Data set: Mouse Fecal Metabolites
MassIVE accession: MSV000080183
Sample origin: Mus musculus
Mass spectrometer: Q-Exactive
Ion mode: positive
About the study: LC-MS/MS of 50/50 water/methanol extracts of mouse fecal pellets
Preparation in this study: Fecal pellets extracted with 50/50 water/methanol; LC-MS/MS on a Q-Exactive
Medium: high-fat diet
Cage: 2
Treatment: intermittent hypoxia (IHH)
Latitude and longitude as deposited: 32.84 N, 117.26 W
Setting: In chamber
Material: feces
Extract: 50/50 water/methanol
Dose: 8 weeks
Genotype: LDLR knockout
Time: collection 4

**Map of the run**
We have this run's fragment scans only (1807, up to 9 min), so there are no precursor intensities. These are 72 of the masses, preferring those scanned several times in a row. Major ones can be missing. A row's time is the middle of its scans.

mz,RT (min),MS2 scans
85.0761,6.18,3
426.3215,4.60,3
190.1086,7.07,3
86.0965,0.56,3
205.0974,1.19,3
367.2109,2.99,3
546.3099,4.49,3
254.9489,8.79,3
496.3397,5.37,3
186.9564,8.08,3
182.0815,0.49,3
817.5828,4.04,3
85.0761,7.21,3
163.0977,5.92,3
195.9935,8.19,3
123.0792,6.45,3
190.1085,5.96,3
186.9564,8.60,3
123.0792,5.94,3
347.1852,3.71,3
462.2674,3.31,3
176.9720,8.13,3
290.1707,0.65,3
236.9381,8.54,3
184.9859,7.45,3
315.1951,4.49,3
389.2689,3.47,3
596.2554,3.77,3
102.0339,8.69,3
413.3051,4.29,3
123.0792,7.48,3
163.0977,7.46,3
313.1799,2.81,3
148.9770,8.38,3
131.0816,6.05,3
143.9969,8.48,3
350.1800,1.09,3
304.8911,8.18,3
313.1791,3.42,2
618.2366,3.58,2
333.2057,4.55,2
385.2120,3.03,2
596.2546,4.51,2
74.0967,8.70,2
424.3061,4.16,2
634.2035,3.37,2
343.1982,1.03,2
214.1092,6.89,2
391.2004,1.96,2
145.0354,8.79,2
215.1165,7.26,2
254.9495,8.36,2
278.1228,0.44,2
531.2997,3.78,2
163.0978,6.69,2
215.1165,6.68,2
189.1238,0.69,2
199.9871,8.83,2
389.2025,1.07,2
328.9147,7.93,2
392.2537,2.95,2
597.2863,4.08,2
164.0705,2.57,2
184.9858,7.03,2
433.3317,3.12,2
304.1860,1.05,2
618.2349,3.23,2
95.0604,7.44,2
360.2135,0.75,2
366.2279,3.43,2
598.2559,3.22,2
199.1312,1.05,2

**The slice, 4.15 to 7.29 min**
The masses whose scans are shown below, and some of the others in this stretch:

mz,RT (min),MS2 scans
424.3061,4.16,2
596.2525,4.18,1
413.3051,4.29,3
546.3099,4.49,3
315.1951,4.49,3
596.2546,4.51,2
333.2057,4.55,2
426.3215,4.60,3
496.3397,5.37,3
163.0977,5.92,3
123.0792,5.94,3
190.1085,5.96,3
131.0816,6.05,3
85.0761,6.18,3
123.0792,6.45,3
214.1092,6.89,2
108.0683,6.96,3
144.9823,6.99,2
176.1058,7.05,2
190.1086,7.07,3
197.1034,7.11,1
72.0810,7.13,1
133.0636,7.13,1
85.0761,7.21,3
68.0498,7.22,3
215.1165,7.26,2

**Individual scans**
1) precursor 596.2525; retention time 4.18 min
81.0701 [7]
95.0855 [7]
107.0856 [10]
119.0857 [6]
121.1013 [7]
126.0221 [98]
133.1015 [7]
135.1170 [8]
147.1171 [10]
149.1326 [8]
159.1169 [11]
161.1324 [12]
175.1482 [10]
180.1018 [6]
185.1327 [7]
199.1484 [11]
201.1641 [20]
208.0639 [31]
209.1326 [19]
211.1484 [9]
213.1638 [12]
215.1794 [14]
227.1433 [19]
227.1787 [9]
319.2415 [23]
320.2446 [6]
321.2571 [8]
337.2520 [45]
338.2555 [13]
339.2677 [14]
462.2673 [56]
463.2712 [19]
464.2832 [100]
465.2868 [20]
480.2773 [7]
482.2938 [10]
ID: [M+H]+ of C26H45NO10S2; a weak lead is 3-Sulfocholyltaurine, CC(CCC(=O)NCCS(=O)(=O)O)C1CCC2C3C(O)CC4CC(OS(=O)(=O)O)CCC4(C)C3CC(O)C12C or something close to it. Likely class: Steroids and steroid derivatives.
Possible structures for C26H45NO10S2 [M+H]+ (probability):
3-Sulfocholyltaurine, CC(CCC(=O)NCCS(=O)(=O)O)C1CCC2C3C(O)CC4CC(OS(=O)(=O)O)CCC4(C)C3CC(O)C12C, p=18%
CC(CCC(=O)NCCS(=O)(=O)O)C1CCC2C3C(OS(=O)(=O)O)CC4CC(O)CCC4(C)C3CC(O)C12C, p=9%
CC(CCC(=O)NCCS(=O)(=O)O)C1CCC2C3C(OS(=O)(=O)O)C(O)C4CC(O)CCC4(C)C3CCC12C, p=5%
something else, p=68%
Assigned peaks:
482.2938 C22H44NO10+ (C4H2S2 lost)
480.2773 C22H42NO10+ (C4H4S2 lost)
339.2677 C24H35O+
337.2520 C24H33O+
321.2571 C24H33+
319.2415 C24H31+
227.1787 C17H23+
227.1433 C16H19O+
215.1794 C16H23+
213.1638 C16H21+
211.1484 C16H19+
209.1326 C16H17+
208.0639 C7H14NO4S+
201.1641 C15H21+
199.1484 C15H19+
185.1327 C14H17+
180.1018 C10H14NO2+
175.1482 C13H19+
161.1324 C12H17+
159.1169 C12H15+
149.1326 C11H17+
147.1171 C11H15+
135.1170 C10H15+
133.1015 C10H13+
126.0221 C2H8NO3S+
121.1013 C9H13+
119.0857 C9H11+
107.0856 C8H11+
95.0855 C7H11+
81.0701 C6H9+

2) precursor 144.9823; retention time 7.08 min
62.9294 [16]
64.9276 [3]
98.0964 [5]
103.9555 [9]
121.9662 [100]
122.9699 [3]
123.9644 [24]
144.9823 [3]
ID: Likely inorganic or metal-containing ion.

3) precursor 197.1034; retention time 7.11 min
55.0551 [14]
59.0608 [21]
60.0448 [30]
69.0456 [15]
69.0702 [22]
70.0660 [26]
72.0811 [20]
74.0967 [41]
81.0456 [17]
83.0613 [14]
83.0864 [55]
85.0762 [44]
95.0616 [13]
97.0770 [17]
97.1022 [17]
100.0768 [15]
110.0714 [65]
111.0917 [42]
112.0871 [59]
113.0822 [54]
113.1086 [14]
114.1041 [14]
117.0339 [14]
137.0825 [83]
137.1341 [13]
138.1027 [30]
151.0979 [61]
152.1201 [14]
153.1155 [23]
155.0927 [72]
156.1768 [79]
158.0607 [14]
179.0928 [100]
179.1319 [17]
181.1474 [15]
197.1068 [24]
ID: Tentative composition C8H13N4O2+.
Assigned peaks:
179.0928 C8H11N4O+ (H2O lost)
155.0927 C6H11N4O+ (C2H2O lost)
151.0979 C7H11N4+ (CH2O2 lost)
138.1027 C7H12N3+ (CHNO2 lost)
137.0825 C6H9N4+ (C2H4O2 lost)
113.1086 C6H13N2+ (C2N2O2 lost)
113.0822 C4H9N4+ (C4H4O2 lost)
112.0871 C5H10N3+ (C3H3NO2 lost)
111.0917 C6H11N2+ (C2H2N2O2 lost)
110.0714 C5H8N3+ (C3H5NO2 lost)
100.0768 C5H10NO+ (C3H3N3O lost)
97.0770 C5H9N2+ (C3H4N2O2 lost)
95.0616 C5H7N2+ (C3H6N2O2 lost)
85.0762 C4H9N2+ (C4H4N2O2 lost)
83.0864 C6H11+ (C2H2N4O2 lost)
83.0613 C4H7N2+ (C4H6N2O2 lost)
81.0456 C4H5N2+ (C4H8N2O2 lost)
72.0811 C4H10N+ (C4H3N3O2 lost)
70.0660 C4H8N+ (C4H5N3O2 lost)
69.0702 C5H9+ (C3H4N4O2 lost)
69.0456 C3H5N2+ (C5H8N2O2 lost)
60.0448 C2H6NO+ (C6H7N3O lost)
59.0608 C2H7N2+ (C6H6N2O2 lost)
55.0551 C4H7+ (C4H6N4O2 lost)

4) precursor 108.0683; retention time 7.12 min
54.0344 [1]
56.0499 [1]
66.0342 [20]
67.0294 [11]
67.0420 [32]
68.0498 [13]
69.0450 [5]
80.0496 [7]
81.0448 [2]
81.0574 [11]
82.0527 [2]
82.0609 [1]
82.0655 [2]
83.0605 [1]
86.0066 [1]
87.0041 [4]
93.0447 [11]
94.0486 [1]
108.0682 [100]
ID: Precursor loses HCN to 81.0574. Low-mass fragments fit 81.0448 C4H5N2+, 80.0496 C5H6N+, 69.0450 C3H5N2+, 68.0498 C4H6N+, 67.0294 C3H3N2+, 66.0342 C4H4N+.

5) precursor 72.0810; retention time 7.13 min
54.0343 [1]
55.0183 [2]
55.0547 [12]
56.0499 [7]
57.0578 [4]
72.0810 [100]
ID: Likely formula C4H9N ([M+H]+, ion C4H10N+).
Possible structures for C4H9N [M+H]+ (probability):
Pyrrolidine, C1CCNC1, p=26%
3-Buten-1-amine, C=CCCN, p=8%
cyclopropyl(methanidyl)azanium, [CH2-][NH2+]C1CC1, p=3%
something else, p=63%
Assigned peaks:
72.0810 precursor
56.0499 C3H6N+ (CH4 lost)
55.0547 C4H7+ (NH3 lost)

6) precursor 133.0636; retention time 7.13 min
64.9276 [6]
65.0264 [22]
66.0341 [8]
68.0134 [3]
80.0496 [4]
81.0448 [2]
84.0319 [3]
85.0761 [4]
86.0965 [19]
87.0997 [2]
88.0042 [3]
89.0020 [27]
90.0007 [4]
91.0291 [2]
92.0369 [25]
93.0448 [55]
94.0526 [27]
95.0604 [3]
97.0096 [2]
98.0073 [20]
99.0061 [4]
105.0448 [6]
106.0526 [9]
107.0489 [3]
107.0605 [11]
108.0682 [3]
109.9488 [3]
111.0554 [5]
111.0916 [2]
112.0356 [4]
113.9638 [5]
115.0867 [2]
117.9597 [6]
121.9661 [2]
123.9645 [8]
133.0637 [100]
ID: Precursor loses HCN to 106.0526. Low-mass fragments fit 86.0965 C5H12N+, 66.0341 C4H4N+. Commonly read as 86.0965 (leucine or isoleucine immonium), though other structures fit.

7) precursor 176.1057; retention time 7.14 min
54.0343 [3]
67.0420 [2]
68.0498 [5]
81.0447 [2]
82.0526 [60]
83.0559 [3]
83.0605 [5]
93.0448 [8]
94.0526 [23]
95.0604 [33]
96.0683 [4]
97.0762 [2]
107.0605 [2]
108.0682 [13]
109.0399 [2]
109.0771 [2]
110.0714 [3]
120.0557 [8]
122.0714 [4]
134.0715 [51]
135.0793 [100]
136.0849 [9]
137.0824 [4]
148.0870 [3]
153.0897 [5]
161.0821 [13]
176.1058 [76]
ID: Tentative composition C9H15NNaO+. This ion alone may not settle the call.
Assigned peaks:
176.1058 precursor
68.0498 C4H6N+ (C5H9NaO lost)

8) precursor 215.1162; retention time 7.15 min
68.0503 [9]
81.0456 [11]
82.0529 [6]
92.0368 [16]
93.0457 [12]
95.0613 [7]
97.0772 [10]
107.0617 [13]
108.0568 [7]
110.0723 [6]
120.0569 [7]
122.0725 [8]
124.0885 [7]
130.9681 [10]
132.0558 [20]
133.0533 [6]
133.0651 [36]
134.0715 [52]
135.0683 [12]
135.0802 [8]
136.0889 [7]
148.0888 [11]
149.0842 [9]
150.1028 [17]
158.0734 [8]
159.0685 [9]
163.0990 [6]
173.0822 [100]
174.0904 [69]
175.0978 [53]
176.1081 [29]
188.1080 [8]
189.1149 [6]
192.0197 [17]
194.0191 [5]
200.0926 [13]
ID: Low-mass fragments fit 97.0772 C5H9N2+, 95.0613 C5H7N2+, 81.0456 C4H5N2+, 68.0503 C4H6N+.

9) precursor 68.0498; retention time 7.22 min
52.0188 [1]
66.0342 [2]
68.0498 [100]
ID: Likely formula C4H5N ([M+H]+, ion C4H6N+).

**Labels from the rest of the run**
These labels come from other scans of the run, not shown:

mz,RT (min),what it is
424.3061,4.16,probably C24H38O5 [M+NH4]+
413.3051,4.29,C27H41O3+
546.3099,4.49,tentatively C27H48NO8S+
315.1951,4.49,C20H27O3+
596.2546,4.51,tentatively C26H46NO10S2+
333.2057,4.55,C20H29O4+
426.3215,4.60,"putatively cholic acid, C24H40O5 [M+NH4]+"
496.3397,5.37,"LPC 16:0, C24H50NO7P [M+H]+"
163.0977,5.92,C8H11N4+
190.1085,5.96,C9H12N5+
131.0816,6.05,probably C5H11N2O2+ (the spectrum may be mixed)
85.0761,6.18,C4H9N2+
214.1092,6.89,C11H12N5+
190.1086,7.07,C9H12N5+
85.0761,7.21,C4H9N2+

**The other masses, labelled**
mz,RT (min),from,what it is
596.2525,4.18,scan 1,"tentatively 3-Sulfocholyltaurine or an isomer, C26H45NO10S2 [M+H]+"
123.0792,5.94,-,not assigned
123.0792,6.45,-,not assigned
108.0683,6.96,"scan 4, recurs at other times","not assigned (perhaps background, or a peak's tail)"
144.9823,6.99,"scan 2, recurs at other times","probably an inorganic or metal-containing ion (perhaps background, or a peak's tail)"
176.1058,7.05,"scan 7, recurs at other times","tentatively C9H15NNaO+ (perhaps background, or a peak's tail)"
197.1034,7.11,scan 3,tentatively C8H13N4O2+
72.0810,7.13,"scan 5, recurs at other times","probably C4H9N [M+H]+ (perhaps background, or a peak's tail)"
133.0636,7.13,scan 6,not assigned
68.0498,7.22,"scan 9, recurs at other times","probably C4H5N [M+H]+ (perhaps background, or a peak's tail)"
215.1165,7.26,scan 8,not assigned